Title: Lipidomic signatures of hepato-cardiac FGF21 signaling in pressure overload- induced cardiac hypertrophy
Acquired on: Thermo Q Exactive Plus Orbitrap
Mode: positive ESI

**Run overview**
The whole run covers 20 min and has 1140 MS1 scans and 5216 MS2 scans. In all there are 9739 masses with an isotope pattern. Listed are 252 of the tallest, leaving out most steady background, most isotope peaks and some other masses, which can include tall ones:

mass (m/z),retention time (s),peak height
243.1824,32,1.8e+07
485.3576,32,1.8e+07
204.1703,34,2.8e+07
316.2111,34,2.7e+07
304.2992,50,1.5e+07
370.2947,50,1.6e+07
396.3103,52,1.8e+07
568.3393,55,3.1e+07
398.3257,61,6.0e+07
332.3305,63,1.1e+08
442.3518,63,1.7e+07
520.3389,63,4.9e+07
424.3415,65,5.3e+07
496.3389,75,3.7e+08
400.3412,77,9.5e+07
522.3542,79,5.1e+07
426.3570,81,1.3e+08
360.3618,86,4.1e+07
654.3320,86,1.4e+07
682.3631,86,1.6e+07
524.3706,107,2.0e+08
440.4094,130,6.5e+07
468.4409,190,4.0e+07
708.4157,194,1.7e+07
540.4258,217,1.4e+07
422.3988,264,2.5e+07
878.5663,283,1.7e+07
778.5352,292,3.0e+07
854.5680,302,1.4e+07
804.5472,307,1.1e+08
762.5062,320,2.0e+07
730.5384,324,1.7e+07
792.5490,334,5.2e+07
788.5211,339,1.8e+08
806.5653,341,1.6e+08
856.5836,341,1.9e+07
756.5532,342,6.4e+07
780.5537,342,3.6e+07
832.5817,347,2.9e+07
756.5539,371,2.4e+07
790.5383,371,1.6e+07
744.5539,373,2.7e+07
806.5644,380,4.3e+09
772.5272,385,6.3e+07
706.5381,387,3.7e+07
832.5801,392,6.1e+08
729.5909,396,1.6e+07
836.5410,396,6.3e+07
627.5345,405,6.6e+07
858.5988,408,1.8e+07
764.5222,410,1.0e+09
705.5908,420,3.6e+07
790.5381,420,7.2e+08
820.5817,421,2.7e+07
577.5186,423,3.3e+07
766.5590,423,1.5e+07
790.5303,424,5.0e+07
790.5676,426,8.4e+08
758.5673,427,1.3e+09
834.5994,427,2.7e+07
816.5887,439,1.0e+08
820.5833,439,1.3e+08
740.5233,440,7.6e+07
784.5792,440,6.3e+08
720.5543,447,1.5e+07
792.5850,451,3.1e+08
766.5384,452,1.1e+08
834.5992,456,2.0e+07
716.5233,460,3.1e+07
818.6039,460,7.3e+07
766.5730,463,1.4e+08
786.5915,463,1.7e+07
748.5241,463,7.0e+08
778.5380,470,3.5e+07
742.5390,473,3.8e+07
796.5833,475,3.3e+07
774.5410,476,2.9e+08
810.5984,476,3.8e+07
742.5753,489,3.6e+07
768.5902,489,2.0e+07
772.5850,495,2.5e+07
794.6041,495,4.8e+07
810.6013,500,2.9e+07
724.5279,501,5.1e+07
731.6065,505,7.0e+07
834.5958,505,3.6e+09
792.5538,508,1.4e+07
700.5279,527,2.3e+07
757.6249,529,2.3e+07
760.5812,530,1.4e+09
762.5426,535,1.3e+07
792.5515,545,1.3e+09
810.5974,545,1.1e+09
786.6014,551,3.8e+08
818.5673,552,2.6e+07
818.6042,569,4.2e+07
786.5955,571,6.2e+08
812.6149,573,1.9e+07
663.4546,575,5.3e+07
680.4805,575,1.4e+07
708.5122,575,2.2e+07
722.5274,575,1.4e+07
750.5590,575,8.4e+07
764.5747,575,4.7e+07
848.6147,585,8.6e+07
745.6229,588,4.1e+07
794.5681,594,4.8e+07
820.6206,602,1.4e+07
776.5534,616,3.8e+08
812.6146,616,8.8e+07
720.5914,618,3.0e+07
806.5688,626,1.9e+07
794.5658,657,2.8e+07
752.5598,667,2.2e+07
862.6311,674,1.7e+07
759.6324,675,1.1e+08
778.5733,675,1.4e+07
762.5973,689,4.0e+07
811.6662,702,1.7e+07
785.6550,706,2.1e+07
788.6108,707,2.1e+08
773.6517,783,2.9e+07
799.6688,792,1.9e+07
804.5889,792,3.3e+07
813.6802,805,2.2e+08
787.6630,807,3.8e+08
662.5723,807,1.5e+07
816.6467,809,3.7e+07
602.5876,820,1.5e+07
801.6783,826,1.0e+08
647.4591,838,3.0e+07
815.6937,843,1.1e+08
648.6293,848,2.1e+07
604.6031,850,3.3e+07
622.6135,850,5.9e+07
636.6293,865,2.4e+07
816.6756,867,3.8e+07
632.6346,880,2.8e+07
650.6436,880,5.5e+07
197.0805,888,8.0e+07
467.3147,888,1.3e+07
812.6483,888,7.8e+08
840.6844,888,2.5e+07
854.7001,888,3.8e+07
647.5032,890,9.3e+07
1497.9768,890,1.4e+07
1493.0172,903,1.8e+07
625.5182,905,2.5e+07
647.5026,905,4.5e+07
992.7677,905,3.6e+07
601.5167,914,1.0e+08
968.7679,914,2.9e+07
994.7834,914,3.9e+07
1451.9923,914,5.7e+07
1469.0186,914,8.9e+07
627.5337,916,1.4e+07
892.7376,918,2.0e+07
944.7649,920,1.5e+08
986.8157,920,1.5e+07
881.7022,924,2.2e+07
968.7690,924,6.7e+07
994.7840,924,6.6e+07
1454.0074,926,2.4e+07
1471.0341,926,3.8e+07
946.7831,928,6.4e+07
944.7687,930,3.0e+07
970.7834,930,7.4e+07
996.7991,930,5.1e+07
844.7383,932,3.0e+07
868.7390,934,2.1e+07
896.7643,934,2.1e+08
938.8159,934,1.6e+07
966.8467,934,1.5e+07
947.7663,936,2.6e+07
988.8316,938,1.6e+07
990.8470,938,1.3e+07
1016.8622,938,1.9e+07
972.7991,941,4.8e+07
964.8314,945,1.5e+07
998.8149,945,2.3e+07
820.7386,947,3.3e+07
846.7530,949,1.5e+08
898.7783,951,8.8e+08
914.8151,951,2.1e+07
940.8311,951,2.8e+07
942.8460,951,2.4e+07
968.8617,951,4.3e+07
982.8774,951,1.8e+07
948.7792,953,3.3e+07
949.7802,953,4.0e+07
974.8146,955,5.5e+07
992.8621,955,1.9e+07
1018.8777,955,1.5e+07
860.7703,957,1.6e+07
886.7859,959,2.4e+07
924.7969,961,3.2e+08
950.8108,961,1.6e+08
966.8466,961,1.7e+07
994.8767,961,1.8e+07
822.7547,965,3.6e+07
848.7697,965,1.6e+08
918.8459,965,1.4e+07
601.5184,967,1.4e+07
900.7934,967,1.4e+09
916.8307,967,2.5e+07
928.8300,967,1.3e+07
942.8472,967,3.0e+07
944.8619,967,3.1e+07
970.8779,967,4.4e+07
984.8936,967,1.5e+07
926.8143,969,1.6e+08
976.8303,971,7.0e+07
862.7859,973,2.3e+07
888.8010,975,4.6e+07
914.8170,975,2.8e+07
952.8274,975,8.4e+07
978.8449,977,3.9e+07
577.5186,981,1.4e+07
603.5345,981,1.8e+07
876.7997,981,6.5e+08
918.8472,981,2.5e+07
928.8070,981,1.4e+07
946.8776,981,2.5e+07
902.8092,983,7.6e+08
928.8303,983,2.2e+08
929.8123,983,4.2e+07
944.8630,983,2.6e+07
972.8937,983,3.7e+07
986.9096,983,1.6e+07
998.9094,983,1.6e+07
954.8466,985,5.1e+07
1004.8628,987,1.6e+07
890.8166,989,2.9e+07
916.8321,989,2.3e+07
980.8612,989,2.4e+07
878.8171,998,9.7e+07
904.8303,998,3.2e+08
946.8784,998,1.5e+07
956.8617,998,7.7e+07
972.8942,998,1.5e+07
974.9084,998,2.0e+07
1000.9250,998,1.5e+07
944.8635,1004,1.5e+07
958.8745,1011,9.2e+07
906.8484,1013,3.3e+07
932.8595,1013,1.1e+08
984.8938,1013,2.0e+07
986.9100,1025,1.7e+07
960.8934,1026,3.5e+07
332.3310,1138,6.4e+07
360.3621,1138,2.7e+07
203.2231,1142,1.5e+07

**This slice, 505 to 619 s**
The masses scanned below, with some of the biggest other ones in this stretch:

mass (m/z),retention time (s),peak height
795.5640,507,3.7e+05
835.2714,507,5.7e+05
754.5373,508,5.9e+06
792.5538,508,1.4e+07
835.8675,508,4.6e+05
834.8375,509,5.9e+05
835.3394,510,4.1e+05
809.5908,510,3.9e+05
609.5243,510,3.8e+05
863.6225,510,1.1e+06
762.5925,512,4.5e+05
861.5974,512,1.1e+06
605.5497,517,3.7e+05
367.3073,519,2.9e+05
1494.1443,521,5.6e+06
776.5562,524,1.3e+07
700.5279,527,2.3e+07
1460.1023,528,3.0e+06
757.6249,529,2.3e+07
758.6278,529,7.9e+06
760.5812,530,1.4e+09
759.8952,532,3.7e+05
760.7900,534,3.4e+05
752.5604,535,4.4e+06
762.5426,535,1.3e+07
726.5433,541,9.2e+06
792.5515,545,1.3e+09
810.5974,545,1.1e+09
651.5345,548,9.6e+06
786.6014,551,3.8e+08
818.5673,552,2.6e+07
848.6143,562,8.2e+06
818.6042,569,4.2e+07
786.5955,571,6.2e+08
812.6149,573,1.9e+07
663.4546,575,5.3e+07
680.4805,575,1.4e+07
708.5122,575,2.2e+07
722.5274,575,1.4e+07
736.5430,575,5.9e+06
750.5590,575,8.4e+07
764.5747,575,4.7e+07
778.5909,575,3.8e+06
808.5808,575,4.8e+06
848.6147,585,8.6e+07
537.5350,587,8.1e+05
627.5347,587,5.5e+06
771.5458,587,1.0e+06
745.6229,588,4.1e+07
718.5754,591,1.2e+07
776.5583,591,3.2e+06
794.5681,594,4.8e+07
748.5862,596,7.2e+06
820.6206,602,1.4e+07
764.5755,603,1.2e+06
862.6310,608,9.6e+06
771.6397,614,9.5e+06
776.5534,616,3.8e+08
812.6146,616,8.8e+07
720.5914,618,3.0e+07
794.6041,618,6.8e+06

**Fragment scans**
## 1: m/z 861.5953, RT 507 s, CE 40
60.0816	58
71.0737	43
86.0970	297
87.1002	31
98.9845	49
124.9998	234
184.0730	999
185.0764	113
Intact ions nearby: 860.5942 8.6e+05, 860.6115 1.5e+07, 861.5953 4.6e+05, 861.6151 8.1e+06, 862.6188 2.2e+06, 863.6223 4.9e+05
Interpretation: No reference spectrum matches. Formula: undetermined. Fragments with one fitting formula: 86.0970 C5H12N+, 60.0816 C3H10N+. The spectrum may be mixed.

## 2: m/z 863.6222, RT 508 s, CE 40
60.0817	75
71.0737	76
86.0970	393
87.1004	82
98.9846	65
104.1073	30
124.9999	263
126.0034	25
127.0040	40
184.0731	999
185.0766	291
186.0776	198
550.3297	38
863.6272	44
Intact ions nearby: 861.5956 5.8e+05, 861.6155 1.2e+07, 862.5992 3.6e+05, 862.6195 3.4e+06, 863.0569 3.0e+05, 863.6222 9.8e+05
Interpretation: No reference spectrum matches. Formula: undetermined. Fragments with one fitting formula: 86.0970 C5H12N+, 60.0817 C3H10N+.

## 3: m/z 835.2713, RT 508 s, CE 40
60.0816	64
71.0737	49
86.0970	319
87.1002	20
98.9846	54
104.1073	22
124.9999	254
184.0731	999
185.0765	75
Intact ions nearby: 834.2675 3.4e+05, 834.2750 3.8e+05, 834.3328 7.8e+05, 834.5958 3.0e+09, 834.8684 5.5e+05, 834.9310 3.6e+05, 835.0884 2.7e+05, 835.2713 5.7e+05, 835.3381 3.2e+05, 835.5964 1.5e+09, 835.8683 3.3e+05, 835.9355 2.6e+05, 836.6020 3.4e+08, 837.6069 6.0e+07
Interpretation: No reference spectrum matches. Formula: undetermined. Fragments with one fitting formula: 86.0970 C5H12N+, 60.0816 C3H10N+. The spectrum may be mixed.

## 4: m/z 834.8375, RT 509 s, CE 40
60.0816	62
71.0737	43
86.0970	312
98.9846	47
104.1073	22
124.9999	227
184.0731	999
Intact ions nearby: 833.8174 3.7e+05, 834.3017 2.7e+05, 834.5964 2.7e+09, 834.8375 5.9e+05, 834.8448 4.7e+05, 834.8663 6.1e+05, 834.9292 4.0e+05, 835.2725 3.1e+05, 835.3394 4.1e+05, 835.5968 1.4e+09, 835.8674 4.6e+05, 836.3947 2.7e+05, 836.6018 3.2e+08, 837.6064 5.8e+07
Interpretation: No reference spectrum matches. Formula: undetermined. Fragments with one fitting formula: 86.0970 C5H12N+, 60.0816 C3H10N+. The spectrum may be mixed.

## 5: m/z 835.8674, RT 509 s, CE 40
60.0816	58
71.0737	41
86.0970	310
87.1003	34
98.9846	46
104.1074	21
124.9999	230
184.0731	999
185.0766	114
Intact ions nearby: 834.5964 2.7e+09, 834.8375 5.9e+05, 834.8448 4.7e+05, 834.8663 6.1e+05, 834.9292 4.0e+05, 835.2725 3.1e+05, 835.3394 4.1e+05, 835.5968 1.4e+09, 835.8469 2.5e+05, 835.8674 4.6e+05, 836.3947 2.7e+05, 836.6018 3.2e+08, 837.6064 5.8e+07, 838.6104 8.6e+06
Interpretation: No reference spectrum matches. Formula: undetermined. Fragments with one fitting formula: 86.0970 C5H12N+, 60.0816 C3H10N+. The spectrum may be mixed.

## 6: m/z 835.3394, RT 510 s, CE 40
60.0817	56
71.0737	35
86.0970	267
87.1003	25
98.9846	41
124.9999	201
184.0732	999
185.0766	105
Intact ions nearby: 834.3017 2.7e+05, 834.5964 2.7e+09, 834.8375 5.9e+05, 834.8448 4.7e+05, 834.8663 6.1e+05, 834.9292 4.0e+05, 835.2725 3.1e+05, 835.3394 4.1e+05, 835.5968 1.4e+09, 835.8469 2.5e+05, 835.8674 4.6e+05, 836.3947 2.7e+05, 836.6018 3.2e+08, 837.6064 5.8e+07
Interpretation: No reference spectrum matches. Formula: undetermined. Fragments with one fitting formula: 86.0970 C5H12N+, 60.0817 C3H10N+. The spectrum may be mixed.

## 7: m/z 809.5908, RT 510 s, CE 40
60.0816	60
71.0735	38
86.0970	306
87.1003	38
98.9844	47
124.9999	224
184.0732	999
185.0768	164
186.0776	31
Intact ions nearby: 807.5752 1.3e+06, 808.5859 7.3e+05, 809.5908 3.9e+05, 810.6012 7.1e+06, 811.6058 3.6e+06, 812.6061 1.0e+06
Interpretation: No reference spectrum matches. Formula: undetermined. Fragments with one fitting formula: 86.0970 C5H12N+, 60.0816 C3H10N+.

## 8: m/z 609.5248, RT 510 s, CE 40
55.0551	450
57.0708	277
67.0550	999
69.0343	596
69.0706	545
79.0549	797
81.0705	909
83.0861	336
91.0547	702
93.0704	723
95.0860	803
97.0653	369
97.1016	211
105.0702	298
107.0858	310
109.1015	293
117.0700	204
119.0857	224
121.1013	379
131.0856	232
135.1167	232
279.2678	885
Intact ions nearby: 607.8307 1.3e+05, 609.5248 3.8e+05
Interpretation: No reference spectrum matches. Tentative formulas, best first: C41H69O3+ 0.59. If right, neutral C41H68O3, [M+H]+. Under C41H69O3+: assigned ions: 279.2678 C19H35O+, 135.1167 C10H15+, 131.0856 C10H11+, 121.1013 C9H13+, 119.0857 C9H11+, 117.0700 C9H9+, 109.1015 C8H13+, 107.0858 C8H11+, 105.0702 C8H9+, 97.1016 C7H13+, 97.0653 C6H9O+, 95.0860 C7H11+, 93.0704 C7H9+, 91.0547 C7H7+, 83.0861 C6H11+, 81.0705 C6H9+, 79.0549 C6H7+, 69.0706 C5H9+, 69.0343 C4H5O+, 67.0550 C5H7+, 57.0708 C4H9+, 55.0551 C4H7+.

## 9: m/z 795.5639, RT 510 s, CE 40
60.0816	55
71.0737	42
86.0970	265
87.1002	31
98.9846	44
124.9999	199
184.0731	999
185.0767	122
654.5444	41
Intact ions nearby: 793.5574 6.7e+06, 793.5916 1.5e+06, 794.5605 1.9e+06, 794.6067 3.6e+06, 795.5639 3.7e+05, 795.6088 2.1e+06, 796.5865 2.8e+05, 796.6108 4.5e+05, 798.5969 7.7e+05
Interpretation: Tentative composition C44H80N2O8P+. The spectrum may be mixed.
Fragment ions:
  60.0816 C3H10N+
  86.0970 C5H12N+
  98.9846 H4O4P+
  124.9999 C2H6O4P+
  184.0731 C5H15NO4P+

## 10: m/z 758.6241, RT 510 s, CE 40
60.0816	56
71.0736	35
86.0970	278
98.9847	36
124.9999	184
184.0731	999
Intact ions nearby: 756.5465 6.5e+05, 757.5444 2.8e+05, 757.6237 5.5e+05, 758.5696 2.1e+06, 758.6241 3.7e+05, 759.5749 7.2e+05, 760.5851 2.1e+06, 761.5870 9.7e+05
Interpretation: Probably SM 38:2;O2, C43H85N2O6P, as [M+H]+. The selected precursor is its M+1 isotope peak. Confidence 0.79. The spectrum may be mixed.

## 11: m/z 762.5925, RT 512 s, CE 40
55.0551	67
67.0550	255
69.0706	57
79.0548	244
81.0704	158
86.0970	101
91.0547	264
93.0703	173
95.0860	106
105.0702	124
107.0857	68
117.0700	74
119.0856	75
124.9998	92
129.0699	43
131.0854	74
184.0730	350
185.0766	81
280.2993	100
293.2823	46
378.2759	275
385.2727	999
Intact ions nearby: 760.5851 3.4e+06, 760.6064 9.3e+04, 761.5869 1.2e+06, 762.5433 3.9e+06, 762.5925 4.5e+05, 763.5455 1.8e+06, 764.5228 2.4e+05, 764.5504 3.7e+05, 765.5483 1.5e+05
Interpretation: Tentative composition C42H83NO8P+. The selected precursor is its M+2 isotope peak. Confidence 0.59. The spectrum may be mixed.

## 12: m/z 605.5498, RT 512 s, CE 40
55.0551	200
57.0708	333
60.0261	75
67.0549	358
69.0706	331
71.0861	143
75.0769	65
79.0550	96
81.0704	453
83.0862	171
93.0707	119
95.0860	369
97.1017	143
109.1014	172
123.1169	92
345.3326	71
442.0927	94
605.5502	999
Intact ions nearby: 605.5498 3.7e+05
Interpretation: Likely formula C39H74O5 ([M+H-H2O]+, ion C39H73O4+). Confidence 0.90. Class: Glycerolipids.
Fragment ions:
  55.0551 C4H7+
  57.0708 C4H9+
  67.0549 C5H7+
  69.0706 C5H9+
  71.0861 C5H11+
  79.0550 C6H7+
  81.0704 C6H9+
  83.0862 C6H11+
  93.0707 C7H9+
  95.0860 C7H11+
  97.1017 C7H13+
  109.1014 C8H13+
  123.1169 C9H15+
  605.5502 precursor

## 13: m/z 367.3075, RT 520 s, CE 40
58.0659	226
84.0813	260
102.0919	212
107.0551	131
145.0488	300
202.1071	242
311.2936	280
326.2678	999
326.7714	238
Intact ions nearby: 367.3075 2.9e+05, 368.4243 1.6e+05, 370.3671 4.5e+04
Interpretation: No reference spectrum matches. Formula: undetermined. Fragments with one fitting formula: 102.0919 C5H12NO+, 84.0813 C5H10N+, 58.0659 C3H8N+. Often a marker: 84.0813 (lysine or pipecolate immonium); isomers are possible.

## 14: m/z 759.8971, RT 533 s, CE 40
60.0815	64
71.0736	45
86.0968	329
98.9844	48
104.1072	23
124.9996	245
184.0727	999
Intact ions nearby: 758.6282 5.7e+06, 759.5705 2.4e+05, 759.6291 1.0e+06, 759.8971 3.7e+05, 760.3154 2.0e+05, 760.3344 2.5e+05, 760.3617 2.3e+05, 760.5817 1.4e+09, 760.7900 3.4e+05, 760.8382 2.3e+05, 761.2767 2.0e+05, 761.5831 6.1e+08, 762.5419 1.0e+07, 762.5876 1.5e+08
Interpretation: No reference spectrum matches. Formula: undetermined. Fragments with one fitting formula: 86.0968 C5H12N+, 60.0815 C3H10N+. The spectrum may be mixed.

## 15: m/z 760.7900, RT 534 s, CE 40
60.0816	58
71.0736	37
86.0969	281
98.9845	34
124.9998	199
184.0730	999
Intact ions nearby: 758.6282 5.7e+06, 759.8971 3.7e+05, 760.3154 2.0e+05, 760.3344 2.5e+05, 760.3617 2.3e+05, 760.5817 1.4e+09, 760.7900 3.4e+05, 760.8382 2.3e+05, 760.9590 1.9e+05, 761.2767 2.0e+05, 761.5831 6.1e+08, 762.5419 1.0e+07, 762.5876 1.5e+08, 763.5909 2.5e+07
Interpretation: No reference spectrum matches. Formula: undetermined. Fragments with one fitting formula: 86.0969 C5H12N+, 60.0816 C3H10N+. The spectrum may be mixed.

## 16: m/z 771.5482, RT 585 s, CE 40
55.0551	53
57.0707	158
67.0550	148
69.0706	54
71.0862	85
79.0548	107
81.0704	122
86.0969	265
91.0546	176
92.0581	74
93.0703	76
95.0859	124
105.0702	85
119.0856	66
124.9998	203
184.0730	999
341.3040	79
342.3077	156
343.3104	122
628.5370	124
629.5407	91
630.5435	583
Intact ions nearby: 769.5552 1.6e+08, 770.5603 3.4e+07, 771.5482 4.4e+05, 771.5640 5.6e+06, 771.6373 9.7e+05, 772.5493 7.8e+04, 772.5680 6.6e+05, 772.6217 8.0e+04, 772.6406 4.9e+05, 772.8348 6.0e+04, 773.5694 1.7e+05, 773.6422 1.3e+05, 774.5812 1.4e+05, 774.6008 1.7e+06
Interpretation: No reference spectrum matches. Formula: undetermined. Fragments with one fitting formula: 119.0856 C9H11+, 105.0702 C8H9+, 95.0859 C7H11+, 93.0703 C7H9+, 91.0546 C7H7+, 86.0969 C5H12N+, 81.0704 C6H9+, 79.0548 C6H7+, 71.0862 C5H11+, 69.0706 C5H9+, 67.0550 C5H7+, 57.0707 C4H9+, 55.0551 C4H7+. Often a marker: 91.0546 (benzyl or tropylium); isomers are possible. The spectrum may be mixed.

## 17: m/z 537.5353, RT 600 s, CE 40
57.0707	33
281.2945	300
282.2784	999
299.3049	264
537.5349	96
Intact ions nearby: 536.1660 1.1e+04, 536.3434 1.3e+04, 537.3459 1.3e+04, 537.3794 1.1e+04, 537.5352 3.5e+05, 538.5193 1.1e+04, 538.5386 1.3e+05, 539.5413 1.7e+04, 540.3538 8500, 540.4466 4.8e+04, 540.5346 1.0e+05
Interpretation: [M+H]+ of C34H68N2O2; a weak lead is N-[2-(hexadecanoylamino)ethyl]hexadecanamide, CCCCCCCCCCCCCCCC(=O)NCCNC(=O)CCCCCCCCCCCCCCC or something close to it. Confidence 0.51. Class: Fatty Acyls.
Possible structures for C34H68N2O2 [M+H]+ (probability):
  N-[2-(hexadecanoylamino)ethyl]hexadecanamide, CCCCCCCCCCCCCCCC(=O)NCCNC(=O)CCCCCCCCCCCCCCC, p=0.47
  2-hexyl-N-[2-(2-hexyldecanoylamino)ethyl]decanamide, CCCCCCCCC(CCCCCC)C(=O)NCCNC(=O)C(CCCCCC)CCCCCCCC, p=0.04
  something else, p=0.49
Fragment ions:
  281.2945 C18H37N2+
  282.2784 C18H36NO+
  299.3049 C18H39N2O+
  537.5349 precursor

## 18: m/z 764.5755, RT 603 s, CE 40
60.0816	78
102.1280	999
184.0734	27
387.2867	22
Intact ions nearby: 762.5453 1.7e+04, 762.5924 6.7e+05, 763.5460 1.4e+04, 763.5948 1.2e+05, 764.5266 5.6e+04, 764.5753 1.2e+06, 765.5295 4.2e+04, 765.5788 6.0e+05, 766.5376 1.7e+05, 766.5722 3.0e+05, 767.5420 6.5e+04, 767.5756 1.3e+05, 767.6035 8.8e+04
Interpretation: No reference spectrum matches. Formula: undetermined. Fragments with one fitting formula: 102.1280 C6H16N+, 60.0816 C3H10N+.

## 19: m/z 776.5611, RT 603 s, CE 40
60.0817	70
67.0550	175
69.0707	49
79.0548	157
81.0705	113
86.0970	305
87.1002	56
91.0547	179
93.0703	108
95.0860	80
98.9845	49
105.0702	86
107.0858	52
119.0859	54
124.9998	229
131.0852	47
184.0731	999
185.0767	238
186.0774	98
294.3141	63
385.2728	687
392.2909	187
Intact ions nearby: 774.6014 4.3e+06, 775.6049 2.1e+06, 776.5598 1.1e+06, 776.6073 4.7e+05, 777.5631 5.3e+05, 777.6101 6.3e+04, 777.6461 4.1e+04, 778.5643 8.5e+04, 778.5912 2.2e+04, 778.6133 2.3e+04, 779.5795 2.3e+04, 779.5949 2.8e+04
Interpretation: Tentative composition C45H79NO7P+. Confidence 0.85. Class: Glycerophospholipids.
Fragment ions:
  60.0817 C3H10N+
  67.0550 C5H7+
  69.0707 C5H9+
  79.0548 C6H7+
  81.0705 C6H9+
  86.0970 C5H12N+
  91.0547 C7H7+
  93.0703 C7H9+
  95.0860 C7H11+
  98.9845 H4O4P+
  105.0702 C8H9+
  107.0858 C8H11+
  119.0859 C9H11+
  124.9998 C2H6O4P+
  131.0852 C10H11+
  184.0731 C5H15NO4P+

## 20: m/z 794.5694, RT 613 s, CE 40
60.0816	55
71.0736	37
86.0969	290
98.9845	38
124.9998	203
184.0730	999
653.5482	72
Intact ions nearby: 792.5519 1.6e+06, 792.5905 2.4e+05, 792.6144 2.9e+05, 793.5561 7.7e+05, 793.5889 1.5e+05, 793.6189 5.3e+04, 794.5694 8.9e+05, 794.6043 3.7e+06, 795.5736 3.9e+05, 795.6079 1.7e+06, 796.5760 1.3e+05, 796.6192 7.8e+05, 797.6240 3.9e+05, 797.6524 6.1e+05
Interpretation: Tentative composition C45H81NO8P+. Confidence 0.62. The spectrum may be mixed.
Fragment ions:
  60.0816 C3H10N+
  86.0969 C5H12N+
  124.9998 C2H6O4P+
  184.0730 C5H15NO4P+

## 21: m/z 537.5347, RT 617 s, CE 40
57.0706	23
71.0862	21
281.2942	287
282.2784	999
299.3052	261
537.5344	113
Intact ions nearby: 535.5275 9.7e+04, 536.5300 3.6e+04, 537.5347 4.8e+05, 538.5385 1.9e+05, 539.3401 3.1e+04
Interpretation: [M+H]+ of C34H68N2O2; a weak lead is N-[2-(hexadecanoylamino)ethyl]hexadecanamide, CCCCCCCCCCCCCCCC(=O)NCCNC(=O)CCCCCCCCCCCCCCC or something close to it. Confidence 0.51. Class: Fatty Acyls.
Possible structures for C34H68N2O2 [M+H]+ (probability):
  N-[2-(hexadecanoylamino)ethyl]hexadecanamide, CCCCCCCCCCCCCCCC(=O)NCCNC(=O)CCCCCCCCCCCCCCC, p=0.47
  2-hexyl-N-[2-(2-hexyldecanoylamino)ethyl]decanamide, CCCCCCCCC(CCCCCC)C(=O)NCCNC(=O)C(CCCCCC)CCCCCCCC, p=0.04
  something else, p=0.49
Fragment ions:
  282.2784 C18H36NO+
  299.3052 C18H39N2O+
  537.5344 precursor

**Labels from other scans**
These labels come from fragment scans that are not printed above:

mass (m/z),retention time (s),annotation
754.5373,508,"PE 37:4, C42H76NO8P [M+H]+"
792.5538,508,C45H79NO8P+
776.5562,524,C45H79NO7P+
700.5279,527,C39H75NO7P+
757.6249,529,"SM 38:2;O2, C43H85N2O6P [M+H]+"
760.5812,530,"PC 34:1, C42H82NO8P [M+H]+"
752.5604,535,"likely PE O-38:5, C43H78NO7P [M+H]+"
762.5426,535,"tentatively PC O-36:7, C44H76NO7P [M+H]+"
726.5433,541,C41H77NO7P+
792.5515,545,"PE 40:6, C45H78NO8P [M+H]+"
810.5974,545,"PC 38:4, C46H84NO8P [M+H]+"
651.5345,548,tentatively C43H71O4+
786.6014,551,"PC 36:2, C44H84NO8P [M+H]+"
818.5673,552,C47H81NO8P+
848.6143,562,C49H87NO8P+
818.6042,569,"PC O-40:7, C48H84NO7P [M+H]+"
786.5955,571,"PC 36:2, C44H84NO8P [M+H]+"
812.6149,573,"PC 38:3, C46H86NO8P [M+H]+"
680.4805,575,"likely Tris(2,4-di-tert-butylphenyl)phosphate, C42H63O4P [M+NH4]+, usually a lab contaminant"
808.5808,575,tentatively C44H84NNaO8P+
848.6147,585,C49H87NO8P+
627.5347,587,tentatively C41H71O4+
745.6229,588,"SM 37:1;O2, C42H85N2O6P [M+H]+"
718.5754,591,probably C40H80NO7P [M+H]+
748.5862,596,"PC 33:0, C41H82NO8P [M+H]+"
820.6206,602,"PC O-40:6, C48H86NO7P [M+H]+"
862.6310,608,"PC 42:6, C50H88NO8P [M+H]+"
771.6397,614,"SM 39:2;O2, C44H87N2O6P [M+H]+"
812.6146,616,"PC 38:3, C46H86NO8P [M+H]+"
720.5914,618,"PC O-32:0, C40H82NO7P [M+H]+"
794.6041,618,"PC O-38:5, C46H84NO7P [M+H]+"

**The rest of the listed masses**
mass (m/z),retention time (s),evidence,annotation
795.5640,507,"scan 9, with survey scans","probably an isotope peak of 792.5538, and not the ion that its scan alone suggests"
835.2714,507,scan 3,unknown
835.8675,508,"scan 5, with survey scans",probably an isotope peak of 834.8680
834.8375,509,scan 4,unknown
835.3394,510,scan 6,unknown
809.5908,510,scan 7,unknown
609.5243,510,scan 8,unknown
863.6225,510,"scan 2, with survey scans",probably an isotope peak of 860.6125
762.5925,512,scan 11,perhaps an isotope peak of C42H83NO8P+
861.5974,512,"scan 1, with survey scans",probably an isotope peak of 860.5947
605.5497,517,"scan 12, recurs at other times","probably C39H74O5 [M+H-H2O]+ (perhaps background, or a peak's tail)"
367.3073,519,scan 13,unknown
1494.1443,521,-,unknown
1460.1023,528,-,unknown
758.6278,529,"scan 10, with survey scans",probably an isotope peak of 757.6249
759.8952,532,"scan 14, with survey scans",probably an isotope peak of 759.5582
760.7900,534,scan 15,unknown
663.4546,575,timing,"probably [M+H]+ of the molecule that gives 680.4805 (likely Tris(2,4-di-tert-butylphenyl)phosphate), usually a lab contaminant"
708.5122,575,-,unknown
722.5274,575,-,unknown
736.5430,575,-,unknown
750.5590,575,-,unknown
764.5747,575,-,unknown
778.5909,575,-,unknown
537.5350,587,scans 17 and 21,"tentatively N-[2-(hexadecanoylamino)ethyl]hexadecanamide or an isomer, C34H68N2O2 [M+H]+, usually a lab contaminant"
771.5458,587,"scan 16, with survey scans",probably an isotope peak of 768.5496
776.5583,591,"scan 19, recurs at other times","tentatively C45H79NO7P+ (perhaps background, or a peak's tail)"
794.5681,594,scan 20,tentatively C45H81NO8P+ (the spectrum may be mixed)
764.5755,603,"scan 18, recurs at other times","unknown (perhaps background, or a peak's tail)"
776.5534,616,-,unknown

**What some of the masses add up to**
- At 575 s, 2 masses probably come from one molecule, likely Tris(2,4-di-tert-butylphenyl)phosphate (C42H63O4P), usually a lab contaminant: 680.4805 [M+NH4]+ and 663.4546 [M+H]+.